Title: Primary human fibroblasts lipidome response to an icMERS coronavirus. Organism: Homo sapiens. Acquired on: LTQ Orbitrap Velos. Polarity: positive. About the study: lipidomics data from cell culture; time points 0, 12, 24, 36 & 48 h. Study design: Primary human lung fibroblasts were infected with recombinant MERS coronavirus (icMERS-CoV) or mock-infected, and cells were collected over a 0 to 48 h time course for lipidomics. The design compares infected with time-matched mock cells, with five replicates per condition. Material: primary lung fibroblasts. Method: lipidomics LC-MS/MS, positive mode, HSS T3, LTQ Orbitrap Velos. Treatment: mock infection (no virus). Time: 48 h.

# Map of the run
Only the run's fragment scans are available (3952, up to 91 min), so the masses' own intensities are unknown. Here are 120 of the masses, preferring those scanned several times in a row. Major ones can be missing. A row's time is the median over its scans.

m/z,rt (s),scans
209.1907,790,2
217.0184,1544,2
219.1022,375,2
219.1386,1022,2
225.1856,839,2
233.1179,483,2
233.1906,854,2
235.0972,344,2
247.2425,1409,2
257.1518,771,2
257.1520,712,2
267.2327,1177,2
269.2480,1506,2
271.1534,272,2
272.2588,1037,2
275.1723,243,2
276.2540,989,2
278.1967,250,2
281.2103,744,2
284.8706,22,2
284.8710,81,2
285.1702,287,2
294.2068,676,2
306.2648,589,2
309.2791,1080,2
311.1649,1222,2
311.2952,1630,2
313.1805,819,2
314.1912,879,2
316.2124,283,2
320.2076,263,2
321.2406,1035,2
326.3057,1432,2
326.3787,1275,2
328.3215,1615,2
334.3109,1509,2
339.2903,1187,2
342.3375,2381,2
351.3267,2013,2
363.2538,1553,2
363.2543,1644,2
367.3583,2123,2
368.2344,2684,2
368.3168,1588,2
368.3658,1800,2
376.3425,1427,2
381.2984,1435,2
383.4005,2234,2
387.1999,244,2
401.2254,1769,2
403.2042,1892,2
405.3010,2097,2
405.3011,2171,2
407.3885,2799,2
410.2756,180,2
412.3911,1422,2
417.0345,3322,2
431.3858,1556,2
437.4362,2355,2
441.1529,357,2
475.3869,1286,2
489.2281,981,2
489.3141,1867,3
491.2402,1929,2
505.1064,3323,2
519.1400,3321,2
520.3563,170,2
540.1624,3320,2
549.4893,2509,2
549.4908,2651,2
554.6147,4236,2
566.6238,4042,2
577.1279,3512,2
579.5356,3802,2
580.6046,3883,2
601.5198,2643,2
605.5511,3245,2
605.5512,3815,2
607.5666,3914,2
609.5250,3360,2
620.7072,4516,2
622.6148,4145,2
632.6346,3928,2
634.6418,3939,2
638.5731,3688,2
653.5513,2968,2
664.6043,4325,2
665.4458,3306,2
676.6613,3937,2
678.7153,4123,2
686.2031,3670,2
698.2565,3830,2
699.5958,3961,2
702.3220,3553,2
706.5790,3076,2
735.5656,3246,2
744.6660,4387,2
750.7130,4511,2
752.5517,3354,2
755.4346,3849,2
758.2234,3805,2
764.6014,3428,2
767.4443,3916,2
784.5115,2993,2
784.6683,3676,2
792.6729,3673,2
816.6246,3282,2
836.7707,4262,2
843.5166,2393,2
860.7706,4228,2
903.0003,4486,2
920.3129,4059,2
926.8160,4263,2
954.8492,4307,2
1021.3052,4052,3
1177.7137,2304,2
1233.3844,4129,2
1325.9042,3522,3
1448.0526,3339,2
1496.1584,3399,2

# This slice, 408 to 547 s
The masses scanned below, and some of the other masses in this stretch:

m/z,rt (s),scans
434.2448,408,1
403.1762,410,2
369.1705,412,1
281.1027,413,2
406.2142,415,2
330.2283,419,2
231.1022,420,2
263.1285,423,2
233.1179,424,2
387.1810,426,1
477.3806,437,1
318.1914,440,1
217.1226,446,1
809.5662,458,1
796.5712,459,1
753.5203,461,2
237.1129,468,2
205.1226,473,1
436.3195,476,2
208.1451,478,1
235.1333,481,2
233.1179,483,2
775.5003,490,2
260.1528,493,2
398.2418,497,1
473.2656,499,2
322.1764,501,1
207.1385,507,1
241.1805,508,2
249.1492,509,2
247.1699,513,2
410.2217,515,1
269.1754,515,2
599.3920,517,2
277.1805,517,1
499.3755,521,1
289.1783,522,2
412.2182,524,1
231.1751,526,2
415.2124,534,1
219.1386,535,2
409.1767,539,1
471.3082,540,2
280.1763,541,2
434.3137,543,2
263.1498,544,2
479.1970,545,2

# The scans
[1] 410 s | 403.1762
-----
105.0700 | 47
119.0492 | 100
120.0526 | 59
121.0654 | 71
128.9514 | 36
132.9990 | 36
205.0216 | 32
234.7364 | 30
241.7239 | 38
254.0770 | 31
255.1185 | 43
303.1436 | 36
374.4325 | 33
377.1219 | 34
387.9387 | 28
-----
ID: Tentative composition C22H27O7+.

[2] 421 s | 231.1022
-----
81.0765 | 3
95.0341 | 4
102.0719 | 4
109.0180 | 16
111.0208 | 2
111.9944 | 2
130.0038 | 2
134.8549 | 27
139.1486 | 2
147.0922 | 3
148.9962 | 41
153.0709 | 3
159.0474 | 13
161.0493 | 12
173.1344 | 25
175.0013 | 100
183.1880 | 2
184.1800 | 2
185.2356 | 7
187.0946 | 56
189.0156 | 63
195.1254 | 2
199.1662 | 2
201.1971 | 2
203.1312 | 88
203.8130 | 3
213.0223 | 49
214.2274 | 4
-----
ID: The ion is C14H15O3+. This scan alone may not settle the call. Some main peaks are unassigned, so the spectrum may be mixed.

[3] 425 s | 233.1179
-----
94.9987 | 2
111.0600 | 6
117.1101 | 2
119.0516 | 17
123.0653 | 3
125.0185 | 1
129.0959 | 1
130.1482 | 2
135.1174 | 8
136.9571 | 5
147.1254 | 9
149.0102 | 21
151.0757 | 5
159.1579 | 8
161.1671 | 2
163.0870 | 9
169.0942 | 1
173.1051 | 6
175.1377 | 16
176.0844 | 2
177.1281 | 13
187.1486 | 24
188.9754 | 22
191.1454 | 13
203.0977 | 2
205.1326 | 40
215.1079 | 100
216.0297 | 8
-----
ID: Tentative composition C14H17O3+. Some main peaks are unassigned, so the spectrum may be mixed.

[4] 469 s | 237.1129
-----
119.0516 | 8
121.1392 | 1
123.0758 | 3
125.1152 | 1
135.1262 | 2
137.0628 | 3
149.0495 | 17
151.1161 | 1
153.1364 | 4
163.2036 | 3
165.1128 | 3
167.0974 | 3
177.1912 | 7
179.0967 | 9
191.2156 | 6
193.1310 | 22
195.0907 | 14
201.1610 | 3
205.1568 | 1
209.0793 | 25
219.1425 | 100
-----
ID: The ion is C13H17O4+. This scan alone may not settle the call. Some main peaks are unassigned, so the spectrum may be mixed.

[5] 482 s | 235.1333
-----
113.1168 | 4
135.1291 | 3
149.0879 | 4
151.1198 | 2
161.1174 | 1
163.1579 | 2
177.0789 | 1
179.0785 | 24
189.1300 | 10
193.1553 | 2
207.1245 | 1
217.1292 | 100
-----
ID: The ion is C14H19O3+. This scan alone may not settle the call. Some main peaks are unassigned, so the spectrum may be mixed.

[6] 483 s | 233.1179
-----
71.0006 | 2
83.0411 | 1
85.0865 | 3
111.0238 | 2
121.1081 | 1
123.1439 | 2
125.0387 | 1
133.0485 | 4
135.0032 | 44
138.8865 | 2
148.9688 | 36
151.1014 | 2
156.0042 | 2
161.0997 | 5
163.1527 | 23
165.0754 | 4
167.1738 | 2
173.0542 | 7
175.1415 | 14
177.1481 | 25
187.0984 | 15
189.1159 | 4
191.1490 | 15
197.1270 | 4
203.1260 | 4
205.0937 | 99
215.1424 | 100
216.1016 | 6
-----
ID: The ion is C14H17O3+. This scan alone may not settle the call. Some main peaks are unassigned, so the spectrum may be mixed.

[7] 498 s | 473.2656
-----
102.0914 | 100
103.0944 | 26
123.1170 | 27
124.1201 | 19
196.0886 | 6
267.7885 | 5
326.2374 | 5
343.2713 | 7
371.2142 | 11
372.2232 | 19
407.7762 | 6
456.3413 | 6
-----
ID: Low-mass fragments fit 123.1170 C9H15+, 102.0914 C5H12NO+.

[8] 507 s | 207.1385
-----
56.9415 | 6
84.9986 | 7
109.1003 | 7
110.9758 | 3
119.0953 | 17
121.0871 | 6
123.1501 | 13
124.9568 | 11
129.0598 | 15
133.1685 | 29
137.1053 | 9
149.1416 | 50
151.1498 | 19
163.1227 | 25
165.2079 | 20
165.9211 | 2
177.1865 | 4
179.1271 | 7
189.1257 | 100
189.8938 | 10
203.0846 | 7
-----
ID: Tentative composition C13H19O2+. Some main peaks are unassigned, so the spectrum may be mixed.

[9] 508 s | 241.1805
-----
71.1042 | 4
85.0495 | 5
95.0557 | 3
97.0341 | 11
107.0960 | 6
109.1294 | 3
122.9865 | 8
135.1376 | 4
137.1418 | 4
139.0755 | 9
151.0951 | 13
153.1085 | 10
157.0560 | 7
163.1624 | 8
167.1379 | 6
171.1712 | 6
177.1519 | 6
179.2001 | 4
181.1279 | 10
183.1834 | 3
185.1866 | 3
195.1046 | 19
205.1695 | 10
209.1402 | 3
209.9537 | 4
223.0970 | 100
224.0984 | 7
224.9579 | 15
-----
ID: The ion is C14H25O3+. This scan alone may not settle the call. Some main peaks are unassigned, so the spectrum may be mixed.

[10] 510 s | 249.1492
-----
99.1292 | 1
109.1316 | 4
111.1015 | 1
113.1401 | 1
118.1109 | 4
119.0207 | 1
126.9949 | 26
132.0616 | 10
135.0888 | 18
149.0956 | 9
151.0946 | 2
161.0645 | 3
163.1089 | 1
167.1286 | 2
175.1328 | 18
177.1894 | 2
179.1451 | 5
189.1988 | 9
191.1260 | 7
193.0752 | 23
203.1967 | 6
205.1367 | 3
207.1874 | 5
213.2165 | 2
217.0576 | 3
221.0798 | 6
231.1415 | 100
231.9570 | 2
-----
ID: Tentative composition C15H21O3+.

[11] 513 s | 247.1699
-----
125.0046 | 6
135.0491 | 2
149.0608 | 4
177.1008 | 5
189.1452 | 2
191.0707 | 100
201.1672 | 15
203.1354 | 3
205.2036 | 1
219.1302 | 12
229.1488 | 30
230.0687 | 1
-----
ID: The ion is C16H23O2+. This scan alone may not settle the call. Some main peaks are unassigned, so the spectrum may be mixed.

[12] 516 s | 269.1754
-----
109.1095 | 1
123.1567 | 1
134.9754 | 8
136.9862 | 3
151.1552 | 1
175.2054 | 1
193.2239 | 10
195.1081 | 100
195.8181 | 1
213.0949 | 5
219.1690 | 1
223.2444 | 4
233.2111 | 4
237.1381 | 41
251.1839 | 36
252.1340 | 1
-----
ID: The ion is C15H25O4+. This scan alone may not settle the call. Some main peaks are unassigned, so the spectrum may be mixed.

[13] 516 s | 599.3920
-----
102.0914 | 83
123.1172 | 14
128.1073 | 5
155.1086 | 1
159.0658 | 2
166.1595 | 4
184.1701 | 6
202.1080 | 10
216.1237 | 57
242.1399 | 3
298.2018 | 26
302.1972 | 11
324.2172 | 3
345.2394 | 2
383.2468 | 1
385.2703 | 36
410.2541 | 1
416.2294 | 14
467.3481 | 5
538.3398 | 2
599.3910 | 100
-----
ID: Low-mass fragments fit 128.1073 C7H14NO+, 123.1172 C9H15+, 102.0914 C5H12NO+. Formula candidates: C31H55N2O9+, score 0.43.

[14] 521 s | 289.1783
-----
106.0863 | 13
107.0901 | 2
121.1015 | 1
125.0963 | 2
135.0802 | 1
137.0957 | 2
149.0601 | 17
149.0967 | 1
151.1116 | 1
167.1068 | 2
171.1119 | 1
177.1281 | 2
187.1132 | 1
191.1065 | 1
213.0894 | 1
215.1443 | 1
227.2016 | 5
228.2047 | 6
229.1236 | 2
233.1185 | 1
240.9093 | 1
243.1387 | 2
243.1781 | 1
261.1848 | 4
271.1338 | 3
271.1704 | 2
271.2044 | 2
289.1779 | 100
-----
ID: Low-mass fragments fit 149.0967 C10H13O+, 125.0963 C8H13O+, 121.1015 C9H13+.

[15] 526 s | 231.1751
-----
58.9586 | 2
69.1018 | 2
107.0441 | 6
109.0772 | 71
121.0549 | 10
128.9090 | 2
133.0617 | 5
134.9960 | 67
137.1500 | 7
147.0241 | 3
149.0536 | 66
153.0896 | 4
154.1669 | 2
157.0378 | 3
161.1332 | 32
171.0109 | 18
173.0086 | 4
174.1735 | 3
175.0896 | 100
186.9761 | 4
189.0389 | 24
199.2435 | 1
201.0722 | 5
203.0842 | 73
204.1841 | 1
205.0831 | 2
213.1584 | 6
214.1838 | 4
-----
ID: The ion is C16H23O+. This scan alone may not settle the call. Some main peaks are unassigned, so the spectrum may be mixed.

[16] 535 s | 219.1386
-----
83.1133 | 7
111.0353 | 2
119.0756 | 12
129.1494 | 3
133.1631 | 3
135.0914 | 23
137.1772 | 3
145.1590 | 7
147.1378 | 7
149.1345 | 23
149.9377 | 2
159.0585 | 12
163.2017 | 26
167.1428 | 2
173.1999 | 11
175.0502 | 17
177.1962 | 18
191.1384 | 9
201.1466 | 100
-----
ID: The ion is C14H19O2+. This scan alone may not settle the call. Some main peaks are unassigned, so the spectrum may be mixed.

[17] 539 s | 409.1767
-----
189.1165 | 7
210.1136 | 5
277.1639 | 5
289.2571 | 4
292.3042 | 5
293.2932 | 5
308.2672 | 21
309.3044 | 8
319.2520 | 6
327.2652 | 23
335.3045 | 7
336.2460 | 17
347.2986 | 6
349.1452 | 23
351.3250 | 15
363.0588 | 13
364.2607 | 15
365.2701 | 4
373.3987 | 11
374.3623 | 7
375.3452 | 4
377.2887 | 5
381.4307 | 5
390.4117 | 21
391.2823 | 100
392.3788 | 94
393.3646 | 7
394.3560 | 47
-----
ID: Tentative composition C23H25N2O5+. Some main peaks are unassigned, so the spectrum may be mixed.

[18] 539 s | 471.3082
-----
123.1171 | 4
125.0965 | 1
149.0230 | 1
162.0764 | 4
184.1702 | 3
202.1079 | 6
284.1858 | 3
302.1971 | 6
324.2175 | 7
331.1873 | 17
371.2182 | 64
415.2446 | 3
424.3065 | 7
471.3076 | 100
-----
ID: Tentative composition C24H43N2O7+.
Peak assignments:
  471.3076: C24H43N2O7+ precursor
  415.2446: C20H35N2O7+ (loss of C4H8)
  371.2182: C18H31N2O6+ (loss of C6H12O)
  331.1873: C15H27N2O6+ (loss of C9H16O)
  324.2175: C18H30NO4+ (loss of C6H13NO3)
  302.1971: C15H28NO5+ (loss of C9H15NO2)
  202.1079: C9H16NO4+
  184.1702: C11H22NO+
  162.0764: C6H12NO4+
  123.1171: C9H15+

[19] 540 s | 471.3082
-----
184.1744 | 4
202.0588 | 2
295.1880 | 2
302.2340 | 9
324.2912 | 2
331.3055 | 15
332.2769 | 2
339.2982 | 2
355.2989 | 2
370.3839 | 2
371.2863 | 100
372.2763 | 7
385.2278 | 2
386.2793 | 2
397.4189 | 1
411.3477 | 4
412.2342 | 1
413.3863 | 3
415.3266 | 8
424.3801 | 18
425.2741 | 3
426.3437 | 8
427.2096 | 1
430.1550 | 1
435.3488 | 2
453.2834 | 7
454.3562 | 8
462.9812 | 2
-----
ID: Tentative composition C24H43N2O7+. This scan alone may not settle the call.

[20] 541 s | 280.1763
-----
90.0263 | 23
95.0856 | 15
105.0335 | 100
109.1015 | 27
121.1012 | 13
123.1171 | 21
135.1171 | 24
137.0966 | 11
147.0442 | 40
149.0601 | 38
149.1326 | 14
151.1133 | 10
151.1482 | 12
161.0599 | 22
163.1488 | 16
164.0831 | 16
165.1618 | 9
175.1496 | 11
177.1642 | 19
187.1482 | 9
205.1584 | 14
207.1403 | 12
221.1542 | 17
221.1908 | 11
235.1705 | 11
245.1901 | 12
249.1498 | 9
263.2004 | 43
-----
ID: Unknown.

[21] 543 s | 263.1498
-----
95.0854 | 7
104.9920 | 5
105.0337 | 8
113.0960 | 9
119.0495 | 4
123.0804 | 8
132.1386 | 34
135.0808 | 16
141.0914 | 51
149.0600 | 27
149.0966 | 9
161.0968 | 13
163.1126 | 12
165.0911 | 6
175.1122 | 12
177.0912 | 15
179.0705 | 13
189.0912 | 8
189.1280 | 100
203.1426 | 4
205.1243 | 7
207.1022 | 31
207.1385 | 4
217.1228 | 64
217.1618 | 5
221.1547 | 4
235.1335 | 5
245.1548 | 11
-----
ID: Low-mass fragments fit 141.0914 C8H13O2+, 132.1386 C7H18NO+, 95.0854 C7H11+.

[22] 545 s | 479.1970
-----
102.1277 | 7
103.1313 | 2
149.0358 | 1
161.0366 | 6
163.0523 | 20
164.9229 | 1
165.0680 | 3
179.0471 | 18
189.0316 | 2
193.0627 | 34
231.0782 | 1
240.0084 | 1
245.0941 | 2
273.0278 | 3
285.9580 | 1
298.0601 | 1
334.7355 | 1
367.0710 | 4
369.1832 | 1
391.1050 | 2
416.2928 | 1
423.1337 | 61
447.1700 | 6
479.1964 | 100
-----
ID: Tentative composition C21H37O8P2+.
Peak assignments:
  479.1964: C21H37O8P2+ precursor
  447.1700: C20H33O7P2+ (loss of CH4O)
  423.1337: C17H29O8P2+ (loss of C4H8)
  367.0710: C13H21O8P2+ (loss of C8H16)
  193.0627: C7H14O4P+
  179.0471: C6H12O4P+
  165.0680: C6H14O3P+
  163.0523: C6H12O3P+
  161.0366: C6H10O3P+

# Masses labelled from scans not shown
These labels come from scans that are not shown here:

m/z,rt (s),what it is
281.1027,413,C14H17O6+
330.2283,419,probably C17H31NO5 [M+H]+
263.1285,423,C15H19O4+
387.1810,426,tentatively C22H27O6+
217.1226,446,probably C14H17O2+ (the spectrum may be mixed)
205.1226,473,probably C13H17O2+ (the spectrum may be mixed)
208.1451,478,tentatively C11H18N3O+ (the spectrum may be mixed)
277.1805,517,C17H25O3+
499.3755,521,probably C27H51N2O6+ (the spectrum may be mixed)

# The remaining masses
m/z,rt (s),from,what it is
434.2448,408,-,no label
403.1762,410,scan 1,tentatively C22H27O7+
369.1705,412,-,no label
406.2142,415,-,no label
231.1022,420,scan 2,probably C14H15O3+ (the spectrum may be mixed)
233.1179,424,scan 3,tentatively C14H17O3+ (the spectrum may be mixed)
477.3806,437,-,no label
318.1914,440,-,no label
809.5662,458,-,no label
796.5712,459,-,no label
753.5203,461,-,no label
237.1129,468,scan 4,probably C13H17O4+ (the spectrum may be mixed)
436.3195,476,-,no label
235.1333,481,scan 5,probably C14H19O3+ (the spectrum may be mixed)
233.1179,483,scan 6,probably C14H17O3+ (the spectrum may be mixed)
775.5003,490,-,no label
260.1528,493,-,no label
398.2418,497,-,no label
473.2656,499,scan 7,no label
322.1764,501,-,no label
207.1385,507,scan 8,tentatively C13H19O2+ (the spectrum may be mixed)
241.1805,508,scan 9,probably C14H25O3+ (the spectrum may be mixed)
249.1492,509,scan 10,tentatively C15H21O3+
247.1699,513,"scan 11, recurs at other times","probably C16H23O2+ (the spectrum may be mixed) (perhaps background, or a peak's tail)"
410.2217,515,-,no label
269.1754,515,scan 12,probably C15H25O4+ (the spectrum may be mixed)
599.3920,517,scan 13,no label
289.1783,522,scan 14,no label
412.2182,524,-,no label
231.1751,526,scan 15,probably C16H23O+ (the spectrum may be mixed)
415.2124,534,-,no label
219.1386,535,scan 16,probably C14H19O2+ (the spectrum may be mixed)
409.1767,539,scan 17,tentatively C23H25N2O5+ (the spectrum may be mixed)
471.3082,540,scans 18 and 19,tentatively C24H43N2O7+
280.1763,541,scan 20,no label
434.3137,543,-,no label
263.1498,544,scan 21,no label
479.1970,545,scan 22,tentatively C21H37O8P2+